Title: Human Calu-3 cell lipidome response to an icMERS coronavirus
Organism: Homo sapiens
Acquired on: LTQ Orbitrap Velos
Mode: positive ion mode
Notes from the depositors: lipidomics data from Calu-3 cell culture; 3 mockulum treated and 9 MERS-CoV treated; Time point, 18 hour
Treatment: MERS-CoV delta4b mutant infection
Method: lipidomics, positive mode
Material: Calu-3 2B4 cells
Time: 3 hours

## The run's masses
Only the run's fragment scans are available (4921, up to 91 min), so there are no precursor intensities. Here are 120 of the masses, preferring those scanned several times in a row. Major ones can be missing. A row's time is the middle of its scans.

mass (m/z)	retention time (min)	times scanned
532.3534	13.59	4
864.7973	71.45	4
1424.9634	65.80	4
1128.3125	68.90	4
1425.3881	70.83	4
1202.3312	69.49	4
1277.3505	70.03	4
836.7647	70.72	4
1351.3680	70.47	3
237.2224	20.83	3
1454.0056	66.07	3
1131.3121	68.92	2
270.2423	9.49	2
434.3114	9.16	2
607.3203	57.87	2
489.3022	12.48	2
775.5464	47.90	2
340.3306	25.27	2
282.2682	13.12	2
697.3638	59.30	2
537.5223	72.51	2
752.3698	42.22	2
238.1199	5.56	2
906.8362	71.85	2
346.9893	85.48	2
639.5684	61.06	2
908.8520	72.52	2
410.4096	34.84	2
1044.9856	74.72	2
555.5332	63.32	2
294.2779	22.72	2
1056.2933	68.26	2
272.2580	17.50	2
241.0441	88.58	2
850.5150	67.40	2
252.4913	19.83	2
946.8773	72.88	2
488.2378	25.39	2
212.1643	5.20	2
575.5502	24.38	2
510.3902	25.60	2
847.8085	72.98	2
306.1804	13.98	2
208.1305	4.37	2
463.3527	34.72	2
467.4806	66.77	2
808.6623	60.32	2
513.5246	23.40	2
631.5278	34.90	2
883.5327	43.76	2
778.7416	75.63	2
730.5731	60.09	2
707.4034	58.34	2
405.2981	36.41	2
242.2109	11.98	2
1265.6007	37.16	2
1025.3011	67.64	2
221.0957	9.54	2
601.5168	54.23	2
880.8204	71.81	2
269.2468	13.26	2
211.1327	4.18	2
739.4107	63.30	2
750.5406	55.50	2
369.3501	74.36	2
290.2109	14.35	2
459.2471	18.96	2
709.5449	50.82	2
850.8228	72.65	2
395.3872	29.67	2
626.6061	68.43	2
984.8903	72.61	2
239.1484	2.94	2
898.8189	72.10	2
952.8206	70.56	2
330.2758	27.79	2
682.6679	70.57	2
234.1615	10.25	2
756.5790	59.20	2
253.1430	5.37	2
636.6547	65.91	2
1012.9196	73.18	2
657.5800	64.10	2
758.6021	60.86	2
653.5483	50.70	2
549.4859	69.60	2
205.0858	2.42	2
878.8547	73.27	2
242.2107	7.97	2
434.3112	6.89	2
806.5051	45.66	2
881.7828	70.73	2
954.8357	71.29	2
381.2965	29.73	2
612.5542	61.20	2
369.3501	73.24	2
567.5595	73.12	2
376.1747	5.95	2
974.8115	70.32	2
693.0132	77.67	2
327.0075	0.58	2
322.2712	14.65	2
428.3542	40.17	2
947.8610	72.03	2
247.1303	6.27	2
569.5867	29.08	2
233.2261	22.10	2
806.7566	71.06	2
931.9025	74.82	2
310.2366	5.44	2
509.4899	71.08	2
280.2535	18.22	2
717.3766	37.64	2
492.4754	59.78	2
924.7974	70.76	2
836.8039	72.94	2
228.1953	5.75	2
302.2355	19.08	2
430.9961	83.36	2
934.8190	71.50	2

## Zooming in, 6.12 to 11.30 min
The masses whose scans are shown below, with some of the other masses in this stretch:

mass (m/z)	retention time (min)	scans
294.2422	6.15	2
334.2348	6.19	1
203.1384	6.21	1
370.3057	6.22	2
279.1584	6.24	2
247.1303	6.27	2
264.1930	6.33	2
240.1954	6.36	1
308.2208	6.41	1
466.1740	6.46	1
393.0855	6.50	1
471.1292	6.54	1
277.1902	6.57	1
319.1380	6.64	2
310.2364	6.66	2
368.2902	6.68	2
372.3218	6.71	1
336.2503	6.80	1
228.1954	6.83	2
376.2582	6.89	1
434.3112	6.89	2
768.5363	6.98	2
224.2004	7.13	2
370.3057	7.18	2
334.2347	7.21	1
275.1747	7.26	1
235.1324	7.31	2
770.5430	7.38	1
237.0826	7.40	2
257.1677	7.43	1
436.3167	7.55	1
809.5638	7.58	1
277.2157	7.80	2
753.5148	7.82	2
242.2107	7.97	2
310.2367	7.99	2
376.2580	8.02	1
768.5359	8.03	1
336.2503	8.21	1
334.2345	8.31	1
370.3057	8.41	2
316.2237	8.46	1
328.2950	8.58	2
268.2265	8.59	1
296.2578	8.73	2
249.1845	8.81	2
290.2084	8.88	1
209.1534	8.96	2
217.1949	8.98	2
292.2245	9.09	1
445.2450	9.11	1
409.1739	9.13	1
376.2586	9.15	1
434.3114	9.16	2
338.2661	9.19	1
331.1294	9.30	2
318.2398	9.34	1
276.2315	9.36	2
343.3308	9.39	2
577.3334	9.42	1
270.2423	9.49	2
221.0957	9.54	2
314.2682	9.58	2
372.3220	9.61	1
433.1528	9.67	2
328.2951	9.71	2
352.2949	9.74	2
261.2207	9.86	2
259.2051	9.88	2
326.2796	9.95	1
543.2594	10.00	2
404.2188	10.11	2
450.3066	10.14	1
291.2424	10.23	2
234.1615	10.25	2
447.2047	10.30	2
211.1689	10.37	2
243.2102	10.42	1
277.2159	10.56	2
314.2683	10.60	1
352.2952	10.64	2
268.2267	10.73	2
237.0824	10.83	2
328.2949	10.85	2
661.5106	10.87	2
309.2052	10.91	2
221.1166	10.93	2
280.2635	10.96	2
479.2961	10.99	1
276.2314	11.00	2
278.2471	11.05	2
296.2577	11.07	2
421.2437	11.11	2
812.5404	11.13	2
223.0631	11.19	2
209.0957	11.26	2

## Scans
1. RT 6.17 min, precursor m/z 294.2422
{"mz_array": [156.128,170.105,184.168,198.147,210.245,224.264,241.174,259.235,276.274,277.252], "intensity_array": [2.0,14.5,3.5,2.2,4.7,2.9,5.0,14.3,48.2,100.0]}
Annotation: Ion formula probably C18H32NO2+. A better scan would help confirm this. Some main peaks are unassigned, so the spectrum may be mixed.

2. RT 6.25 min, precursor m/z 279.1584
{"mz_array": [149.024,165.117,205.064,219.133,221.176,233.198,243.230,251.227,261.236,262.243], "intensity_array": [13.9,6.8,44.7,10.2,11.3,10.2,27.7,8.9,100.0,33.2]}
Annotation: Ion formula probably C16H23O4+. Some main peaks are unassigned, so the spectrum may be mixed.

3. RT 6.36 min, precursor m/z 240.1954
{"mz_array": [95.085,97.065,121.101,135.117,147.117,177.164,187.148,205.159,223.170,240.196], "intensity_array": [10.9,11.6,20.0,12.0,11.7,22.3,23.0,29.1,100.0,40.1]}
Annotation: Composition C14H26NO2+; not identified further. Estimated probability 0.99.
Peak assignments:
95.085 C7H11+
97.065 C6H9O+
121.101 C9H13+
135.117 C10H15+
147.117 C11H15+
177.164 C13H21+ loss of CH5NO2
187.148 C14H19+ loss of 2 H2O + NH3
205.159 C14H21O+ loss of H2O + NH3
223.170 C14H23O2+ loss of NH3
240.196 C14H26NO2+ (precursor)

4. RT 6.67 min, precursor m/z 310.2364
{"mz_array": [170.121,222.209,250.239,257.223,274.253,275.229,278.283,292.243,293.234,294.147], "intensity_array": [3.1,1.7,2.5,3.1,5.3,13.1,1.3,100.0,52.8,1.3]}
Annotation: Composition C18H32NO3+; not identified further. A better scan would help confirm this. Some main peaks are unassigned, so the spectrum may be mixed.

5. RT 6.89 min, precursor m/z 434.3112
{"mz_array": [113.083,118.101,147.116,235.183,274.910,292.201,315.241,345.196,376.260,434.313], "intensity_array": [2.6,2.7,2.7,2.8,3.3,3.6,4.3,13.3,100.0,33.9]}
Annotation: Ion formula probably C23H40N5O3+. A better scan would help confirm this. Estimated probability 0.73.
Peak assignments:
376.260 C21H34N3O3+ loss of C2H6N2
434.313 C23H40N5O3+ (precursor)

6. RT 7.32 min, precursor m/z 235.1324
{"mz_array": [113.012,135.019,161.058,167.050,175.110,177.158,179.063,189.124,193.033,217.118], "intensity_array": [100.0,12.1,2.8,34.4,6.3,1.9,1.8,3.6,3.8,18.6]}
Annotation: Composition C14H19O3+; not identified further. A better scan would help confirm this. Some main peaks are unassigned, so the spectrum may be mixed.

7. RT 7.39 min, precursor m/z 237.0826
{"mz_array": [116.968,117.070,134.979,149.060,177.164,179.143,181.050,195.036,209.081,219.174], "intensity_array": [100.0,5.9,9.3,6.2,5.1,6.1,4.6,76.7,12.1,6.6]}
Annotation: Likely inorganic or metal-containing ion. Estimated probability 0.72.

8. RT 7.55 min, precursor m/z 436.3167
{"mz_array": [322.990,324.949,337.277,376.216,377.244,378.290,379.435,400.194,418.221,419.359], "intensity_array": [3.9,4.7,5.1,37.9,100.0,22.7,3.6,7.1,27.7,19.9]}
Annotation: Ion formula probably C25H38N7+. This ion alone may not settle the call.

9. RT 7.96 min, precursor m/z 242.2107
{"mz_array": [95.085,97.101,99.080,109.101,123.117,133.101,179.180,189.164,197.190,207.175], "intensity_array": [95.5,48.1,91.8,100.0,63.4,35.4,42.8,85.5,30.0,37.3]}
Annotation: Composition C14H28NO2+; not identified further. Estimated probability 1.00.
Peak assignments:
95.085 C7H11+
97.101 C7H13+
99.080 C6H11O+
109.101 C8H13+
123.117 C9H15+
133.101 C10H13+
179.180 C13H23+ loss of CH5NO2
189.164 C14H21+ loss of 2 H2O + NH3
197.190 C13H25O+ loss of CH3NO
207.175 C14H23O+ loss of H2O + NH3

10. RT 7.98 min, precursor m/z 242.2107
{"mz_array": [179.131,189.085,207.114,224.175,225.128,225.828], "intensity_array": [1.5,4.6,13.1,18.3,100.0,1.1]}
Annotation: Ion formula probably C14H28NO2+. Some main peaks are unassigned, so the spectrum may be mixed.

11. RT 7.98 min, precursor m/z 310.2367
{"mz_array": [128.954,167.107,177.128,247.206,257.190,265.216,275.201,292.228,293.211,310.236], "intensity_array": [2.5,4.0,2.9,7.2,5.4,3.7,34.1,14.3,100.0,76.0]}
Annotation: Composition C18H32NO3+; not identified further. Estimated probability 0.99.
Peak assignments:
247.206 C17H27O+ loss of CH5NO2
257.190 C18H25O+ loss of 2 H2O + NH3
275.201 C18H27O2+ loss of H2O + NH3
292.228 C18H30NO2+ loss of H2O
293.211 C18H29O3+ loss of NH3
310.236 C18H32NO3+ (precursor)

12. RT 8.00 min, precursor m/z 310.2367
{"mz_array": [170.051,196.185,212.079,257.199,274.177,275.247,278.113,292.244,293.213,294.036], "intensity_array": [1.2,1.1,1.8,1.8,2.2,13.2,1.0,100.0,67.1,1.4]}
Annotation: Composition C18H32NO3+; not identified further. A better scan would help confirm this. Some main peaks are unassigned, so the spectrum may be mixed.

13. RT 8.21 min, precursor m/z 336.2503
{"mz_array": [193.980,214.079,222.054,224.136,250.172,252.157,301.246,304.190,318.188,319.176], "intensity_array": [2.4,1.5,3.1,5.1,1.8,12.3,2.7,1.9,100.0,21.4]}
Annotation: Ion formula probably C18H35NNaO3+. Some main peaks are unassigned, so the spectrum may be mixed.

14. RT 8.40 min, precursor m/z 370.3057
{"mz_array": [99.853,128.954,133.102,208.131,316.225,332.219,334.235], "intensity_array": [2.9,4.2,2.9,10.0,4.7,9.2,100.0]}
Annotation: Ion formula probably C20H40N3O3+. A better scan would help confirm this. Some main peaks are unassigned, so the spectrum may be mixed.

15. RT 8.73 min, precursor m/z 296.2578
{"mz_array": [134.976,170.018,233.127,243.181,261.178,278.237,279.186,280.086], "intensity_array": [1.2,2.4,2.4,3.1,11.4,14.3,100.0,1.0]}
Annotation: Ion formula probably C18H34NO2+. This ion alone may not settle the call. Some main peaks are unassigned, so the spectrum may be mixed.

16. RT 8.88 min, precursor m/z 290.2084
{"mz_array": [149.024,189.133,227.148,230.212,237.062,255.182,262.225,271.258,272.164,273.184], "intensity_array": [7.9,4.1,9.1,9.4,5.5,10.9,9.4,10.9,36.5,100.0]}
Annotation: Composition C16H29NNaO2+; not identified further. This ion alone may not settle the call.

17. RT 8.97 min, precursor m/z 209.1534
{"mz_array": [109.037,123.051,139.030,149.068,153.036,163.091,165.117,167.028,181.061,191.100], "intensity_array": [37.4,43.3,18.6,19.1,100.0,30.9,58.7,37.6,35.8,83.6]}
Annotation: Composition C13H21O2+; not identified further. A better scan would help confirm this. Some main peaks are unassigned, so the spectrum may be mixed.

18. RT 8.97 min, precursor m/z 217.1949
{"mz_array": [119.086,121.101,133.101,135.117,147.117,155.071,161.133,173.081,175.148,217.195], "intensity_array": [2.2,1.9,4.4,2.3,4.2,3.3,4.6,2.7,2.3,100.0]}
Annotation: Composition C16H25+; not identified further. Estimated probability 1.00.
Peak assignments:
119.086 C9H11+ loss of C7H14
121.101 C9H13+ loss of C7H12
133.101 C10H13+ loss of C6H12
135.117 C10H15+ loss of C6H10
147.117 C11H15+ loss of C5H10
161.133 C12H17+ loss of C4H8
175.148 C13H19+ loss of C3H6
217.195 C16H25+ (precursor)

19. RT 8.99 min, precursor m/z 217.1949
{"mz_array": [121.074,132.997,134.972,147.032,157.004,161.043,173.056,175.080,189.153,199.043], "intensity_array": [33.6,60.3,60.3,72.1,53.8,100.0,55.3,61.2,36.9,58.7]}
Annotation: Composition C16H25+; not identified further. A better scan would help confirm this. Some main peaks are unassigned, so the spectrum may be mixed.

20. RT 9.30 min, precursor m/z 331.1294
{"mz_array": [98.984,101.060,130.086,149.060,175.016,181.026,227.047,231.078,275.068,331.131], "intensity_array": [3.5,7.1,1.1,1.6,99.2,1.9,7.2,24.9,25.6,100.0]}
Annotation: Ion formula probably C15H24O6P+. Estimated probability 0.50.
Possible structures for C15H23O6P [M+H]+ (probability):
CCCCOP(=O)(OCC1(CO)COC1)Oc1ccccc1 (in silico) (15%)
other (85%)
Peak assignments:
101.060 C5H9O2+
175.016 C6H8O4P+
227.047 C10H12O4P+
231.078 C10H16O4P+
275.068 C11H16O6P+ loss of C4H8
331.131 C15H24O6P+ (precursor)

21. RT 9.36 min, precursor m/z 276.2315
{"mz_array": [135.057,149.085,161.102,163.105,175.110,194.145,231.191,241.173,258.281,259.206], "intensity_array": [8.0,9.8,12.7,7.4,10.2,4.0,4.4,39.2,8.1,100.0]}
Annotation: Ion formula probably C18H30NO+. Estimated probability 0.80.
Peak assignments:
259.206 C18H27O+ loss of NH3

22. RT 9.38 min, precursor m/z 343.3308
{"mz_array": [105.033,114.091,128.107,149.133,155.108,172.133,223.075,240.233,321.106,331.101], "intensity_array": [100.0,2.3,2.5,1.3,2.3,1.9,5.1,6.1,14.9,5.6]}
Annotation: Ion formula probably C20H43N2O2+.

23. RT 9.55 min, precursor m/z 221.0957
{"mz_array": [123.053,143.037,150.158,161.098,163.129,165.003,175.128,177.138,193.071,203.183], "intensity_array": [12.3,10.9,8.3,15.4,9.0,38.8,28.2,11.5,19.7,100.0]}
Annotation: Composition C16H13O+; not identified further. A better scan would help confirm this. Some main peaks are unassigned, so the spectrum may be mixed.

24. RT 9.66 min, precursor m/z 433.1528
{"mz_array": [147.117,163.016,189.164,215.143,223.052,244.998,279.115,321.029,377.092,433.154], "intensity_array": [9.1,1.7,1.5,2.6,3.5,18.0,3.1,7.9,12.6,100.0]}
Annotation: Tentative formulas, best first: C19H31O7P2+ 0.42; C24H27NaO4P+ 0.13. Mass differences fit C4H8 to 377.092. Small ions: 147.117 C11H15+.

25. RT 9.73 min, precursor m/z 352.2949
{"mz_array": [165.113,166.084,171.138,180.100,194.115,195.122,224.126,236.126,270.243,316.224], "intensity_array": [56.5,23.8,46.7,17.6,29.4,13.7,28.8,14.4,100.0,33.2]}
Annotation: Ion formula probably C20H38N3O2+. A better scan would help confirm this.

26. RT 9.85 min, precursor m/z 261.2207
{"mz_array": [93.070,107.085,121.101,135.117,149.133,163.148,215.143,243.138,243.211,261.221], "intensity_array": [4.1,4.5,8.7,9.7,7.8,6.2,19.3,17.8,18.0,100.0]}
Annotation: Composition C18H29O+; not identified further. Estimated probability 0.96.
Peak assignments:
93.070 C7H9+
107.085 C8H11+
121.101 C9H13+
135.117 C10H15+
149.133 C11H17+
163.148 C12H19+ loss of C6H10O
243.211 C18H27+ loss of H2O
261.221 C18H29O+ (precursor)

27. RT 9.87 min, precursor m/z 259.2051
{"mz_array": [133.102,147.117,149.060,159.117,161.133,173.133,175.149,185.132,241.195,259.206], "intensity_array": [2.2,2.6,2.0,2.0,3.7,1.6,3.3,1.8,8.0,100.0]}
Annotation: Composition C18H27O+; not identified further. Estimated probability 1.00.
Peak assignments:
133.102 C10H13+
147.117 C11H15+
159.117 C12H15+
161.133 C12H17+ loss of C6H10O
173.133 C13H17+ loss of C5H10O
175.149 C13H19+ loss of C5H8O
185.132 C14H17+ loss of C4H10O
241.195 C18H25+ loss of H2O
259.206 C18H27O+ (precursor)

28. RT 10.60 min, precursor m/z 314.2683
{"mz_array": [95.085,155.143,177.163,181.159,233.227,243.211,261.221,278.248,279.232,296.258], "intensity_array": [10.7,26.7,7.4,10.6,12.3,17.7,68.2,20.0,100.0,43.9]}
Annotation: Composition C18H36NO3+; not identified further. Estimated probability 1.00.
Peak assignments:
95.085 C7H11+
155.143 C10H19O+
181.159 C12H21O+
233.227 C17H29+
243.211 C18H27+
261.221 C18H29O+ loss of 2 H2O + NH3
278.248 C18H32NO+ loss of 2 H2O
279.232 C18H31O2+ loss of H2O + NH3
296.258 C18H34NO2+ loss of H2O

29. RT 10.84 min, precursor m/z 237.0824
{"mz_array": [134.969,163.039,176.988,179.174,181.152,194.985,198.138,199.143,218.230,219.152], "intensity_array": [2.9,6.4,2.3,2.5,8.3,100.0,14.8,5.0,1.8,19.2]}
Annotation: Likely inorganic or metal-containing ion. A better scan would help confirm this. Estimated probability 0.91.

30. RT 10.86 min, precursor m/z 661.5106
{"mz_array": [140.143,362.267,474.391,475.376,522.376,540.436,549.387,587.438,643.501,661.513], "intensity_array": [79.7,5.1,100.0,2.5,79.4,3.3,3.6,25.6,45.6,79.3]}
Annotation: Tentative formulas, best first: C37H70N2NaO6+ 0.10. Mass differences fit H2O to 643.501. Small ions: 140.143 C9H18N+.

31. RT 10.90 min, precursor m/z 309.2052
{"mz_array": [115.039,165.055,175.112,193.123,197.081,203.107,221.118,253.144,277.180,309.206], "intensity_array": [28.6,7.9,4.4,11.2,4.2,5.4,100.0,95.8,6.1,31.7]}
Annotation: Composition C18H29O4+; not identified further. Estimated probability 0.99.
Peak assignments:
115.039 C5H7O3+
165.055 C9H9O3+
175.112 C12H15O+
193.123 C12H17O2+
197.081 C10H13O4+
221.118 C13H17O3+ loss of C5H12O
253.144 C14H21O4+ loss of C4H8
277.180 C17H25O3+ loss of CH4O
309.206 C18H29O4+ (precursor)

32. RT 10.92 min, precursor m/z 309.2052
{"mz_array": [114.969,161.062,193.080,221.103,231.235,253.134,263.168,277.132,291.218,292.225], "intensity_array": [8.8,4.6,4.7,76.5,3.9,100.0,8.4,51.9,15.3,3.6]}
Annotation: Composition C18H29O4+; not identified further. A better scan would help confirm this. Some main peaks are unassigned, so the spectrum may be mixed.

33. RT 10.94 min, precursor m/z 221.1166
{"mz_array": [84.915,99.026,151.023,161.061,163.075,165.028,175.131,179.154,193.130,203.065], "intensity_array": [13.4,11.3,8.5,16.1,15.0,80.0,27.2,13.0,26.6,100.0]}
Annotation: Composition C13H17O3+; not identified further. A better scan would help confirm this. Some main peaks are unassigned, so the spectrum may be mixed.

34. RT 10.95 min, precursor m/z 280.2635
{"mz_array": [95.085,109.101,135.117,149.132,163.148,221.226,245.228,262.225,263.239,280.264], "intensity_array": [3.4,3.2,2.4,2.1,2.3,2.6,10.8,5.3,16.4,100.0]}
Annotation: Ion formula probably C18H34NO+.

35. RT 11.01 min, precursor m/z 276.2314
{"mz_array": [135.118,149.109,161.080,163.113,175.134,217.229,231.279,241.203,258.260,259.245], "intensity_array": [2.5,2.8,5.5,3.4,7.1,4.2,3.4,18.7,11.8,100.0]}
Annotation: Composition C18H30NO+; not identified further. A better scan would help confirm this. Some main peaks are unassigned, so the spectrum may be mixed.

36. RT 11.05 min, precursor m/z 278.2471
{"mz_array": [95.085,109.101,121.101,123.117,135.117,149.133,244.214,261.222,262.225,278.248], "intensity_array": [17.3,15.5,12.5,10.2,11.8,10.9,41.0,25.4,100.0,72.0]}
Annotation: Composition C18H32NO+; not identified further. A better scan would help confirm this.

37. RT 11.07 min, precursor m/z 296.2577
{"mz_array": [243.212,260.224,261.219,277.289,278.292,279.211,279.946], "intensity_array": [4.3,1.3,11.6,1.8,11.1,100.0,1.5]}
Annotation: Ion formula probably C18H34NO2+. This ion alone may not settle the call. Some main peaks are unassigned, so the spectrum may be mixed.

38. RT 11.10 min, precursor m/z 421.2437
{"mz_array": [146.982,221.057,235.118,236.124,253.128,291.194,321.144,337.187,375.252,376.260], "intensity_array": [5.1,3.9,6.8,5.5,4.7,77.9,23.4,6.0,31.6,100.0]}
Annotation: Ion formula probably C21H33N4O5+. This spectrum alone may not be enough to confirm it.

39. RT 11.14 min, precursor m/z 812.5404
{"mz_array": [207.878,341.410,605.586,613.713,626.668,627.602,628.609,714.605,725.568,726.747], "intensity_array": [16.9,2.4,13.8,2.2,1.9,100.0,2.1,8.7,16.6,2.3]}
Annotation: Ion formula probably C44H79NO10P+.

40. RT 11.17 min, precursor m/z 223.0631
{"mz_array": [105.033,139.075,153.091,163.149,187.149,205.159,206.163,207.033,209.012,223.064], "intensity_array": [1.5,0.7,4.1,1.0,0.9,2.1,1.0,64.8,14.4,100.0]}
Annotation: Likely siloxane background ion. Estimated probability 0.95.

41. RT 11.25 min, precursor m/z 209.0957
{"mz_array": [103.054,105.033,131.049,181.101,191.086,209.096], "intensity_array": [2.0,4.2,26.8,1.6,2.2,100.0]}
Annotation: [M+H]+, C15H12O, O=C(C=Cc1ccccc1)c1ccccc1, Chalcone [level 2].
Peak assignments:
103.054 C8H7+ from *C=Cc1ccccc1
105.033 C7H5O+ benzoyl
131.049 C9H7O+ loss of C6H6
181.101 C14H13+ loss of CO
191.086 C15H11+ loss of H2O
209.096 C15H13O+ (precursor)

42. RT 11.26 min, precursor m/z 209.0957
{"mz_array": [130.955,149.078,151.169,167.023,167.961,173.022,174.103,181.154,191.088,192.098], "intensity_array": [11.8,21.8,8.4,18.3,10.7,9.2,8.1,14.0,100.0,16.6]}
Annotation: Composition C15H13O+; not identified further. A better scan would help confirm this.

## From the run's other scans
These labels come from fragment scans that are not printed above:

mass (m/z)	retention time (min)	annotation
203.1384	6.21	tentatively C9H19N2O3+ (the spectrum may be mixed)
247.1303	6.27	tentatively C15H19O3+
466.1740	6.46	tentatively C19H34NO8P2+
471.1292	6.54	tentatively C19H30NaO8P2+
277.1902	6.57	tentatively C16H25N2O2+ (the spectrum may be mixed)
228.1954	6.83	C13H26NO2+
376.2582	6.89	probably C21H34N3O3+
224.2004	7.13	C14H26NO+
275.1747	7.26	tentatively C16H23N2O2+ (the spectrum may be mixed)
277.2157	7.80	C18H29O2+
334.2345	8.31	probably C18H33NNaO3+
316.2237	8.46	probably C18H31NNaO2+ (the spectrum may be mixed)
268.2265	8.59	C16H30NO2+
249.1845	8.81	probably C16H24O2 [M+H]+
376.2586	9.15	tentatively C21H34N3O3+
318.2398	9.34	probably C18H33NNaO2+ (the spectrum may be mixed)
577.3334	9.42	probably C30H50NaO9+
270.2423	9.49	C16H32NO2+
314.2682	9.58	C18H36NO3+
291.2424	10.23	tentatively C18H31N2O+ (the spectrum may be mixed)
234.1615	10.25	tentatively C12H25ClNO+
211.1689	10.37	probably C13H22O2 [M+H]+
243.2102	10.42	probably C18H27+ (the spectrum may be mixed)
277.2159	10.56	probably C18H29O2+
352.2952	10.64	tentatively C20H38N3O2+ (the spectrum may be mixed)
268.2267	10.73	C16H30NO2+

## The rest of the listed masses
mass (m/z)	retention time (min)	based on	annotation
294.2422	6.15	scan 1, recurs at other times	tentatively C18H32NO2+ (the spectrum may be mixed) (perhaps background, or a peak's tail)
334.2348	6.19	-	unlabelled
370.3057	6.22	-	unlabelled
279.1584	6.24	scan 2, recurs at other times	tentatively C16H23O4+ (the spectrum may be mixed) (perhaps background, or a peak's tail)
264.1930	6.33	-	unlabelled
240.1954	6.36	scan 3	C14H26NO2+
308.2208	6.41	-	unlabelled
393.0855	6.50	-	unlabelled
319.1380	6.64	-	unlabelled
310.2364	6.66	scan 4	probably C18H32NO3+ (the spectrum may be mixed)
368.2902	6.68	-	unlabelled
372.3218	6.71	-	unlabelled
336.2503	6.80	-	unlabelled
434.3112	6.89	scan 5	tentatively C23H40N5O3+
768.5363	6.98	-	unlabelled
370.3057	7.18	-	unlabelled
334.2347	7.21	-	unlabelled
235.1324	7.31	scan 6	probably C14H19O3+ (the spectrum may be mixed)
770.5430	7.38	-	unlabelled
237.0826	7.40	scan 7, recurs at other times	probably an inorganic or metal-containing ion (perhaps background, or a peak's tail)
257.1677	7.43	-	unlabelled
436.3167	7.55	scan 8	tentatively C25H38N7+
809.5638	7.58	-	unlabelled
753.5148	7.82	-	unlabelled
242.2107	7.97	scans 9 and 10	C14H28NO2+
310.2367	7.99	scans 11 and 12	C18H32NO3+
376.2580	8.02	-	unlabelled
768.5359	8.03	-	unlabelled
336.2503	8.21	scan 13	tentatively C18H35NNaO3+ (the spectrum may be mixed)
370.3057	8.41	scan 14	tentatively C20H40N3O3+ (the spectrum may be mixed)
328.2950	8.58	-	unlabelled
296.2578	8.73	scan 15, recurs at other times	tentatively C18H34NO2+ (the spectrum may be mixed) (perhaps background, or a peak's tail)
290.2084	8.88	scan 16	probably C16H29NNaO2+
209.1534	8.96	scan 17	probably C13H21O2+ (the spectrum may be mixed)
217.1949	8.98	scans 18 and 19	C16H25+
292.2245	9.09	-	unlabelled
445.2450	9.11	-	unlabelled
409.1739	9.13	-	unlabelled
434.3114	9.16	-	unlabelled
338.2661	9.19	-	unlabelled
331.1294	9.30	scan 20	tentatively C15H24O6P+
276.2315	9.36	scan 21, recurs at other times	tentatively C18H30NO+ (perhaps background, or a peak's tail)
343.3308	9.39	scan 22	tentatively C20H43N2O2+
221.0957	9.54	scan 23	probably C16H13O+ (the spectrum may be mixed)
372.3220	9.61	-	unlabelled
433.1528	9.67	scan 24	unlabelled
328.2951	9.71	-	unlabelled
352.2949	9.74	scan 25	tentatively C20H38N3O2+
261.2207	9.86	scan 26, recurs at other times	C18H29O+ (perhaps background, or a peak's tail)
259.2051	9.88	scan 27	C18H27O+
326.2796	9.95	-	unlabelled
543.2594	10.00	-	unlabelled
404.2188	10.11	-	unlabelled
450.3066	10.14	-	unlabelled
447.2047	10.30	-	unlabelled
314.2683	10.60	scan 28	C18H36NO3+
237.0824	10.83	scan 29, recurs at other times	probably an inorganic or metal-containing ion (perhaps background, or a peak's tail)
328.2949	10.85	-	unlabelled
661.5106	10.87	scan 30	unlabelled
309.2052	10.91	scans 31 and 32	C18H29O4+
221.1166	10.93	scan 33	probably C13H17O3+ (the spectrum may be mixed)
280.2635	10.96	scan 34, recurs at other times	tentatively C18H34NO+ (perhaps background, or a peak's tail)
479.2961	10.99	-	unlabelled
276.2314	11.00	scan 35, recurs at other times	probably C18H30NO+ (the spectrum may be mixed) (perhaps background, or a peak's tail)
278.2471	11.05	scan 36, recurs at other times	probably C18H32NO+ (perhaps background, or a peak's tail)
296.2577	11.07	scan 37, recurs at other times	tentatively C18H34NO2+ (the spectrum may be mixed) (perhaps background, or a peak's tail)
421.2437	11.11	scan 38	tentatively C21H33N4O5+
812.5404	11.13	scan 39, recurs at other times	tentatively C44H79NO10P+ (perhaps background, or a peak's tail)
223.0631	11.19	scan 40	probably a siloxane background ion
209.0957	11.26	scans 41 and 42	putatively Chalcone, C15H12O [M+H]+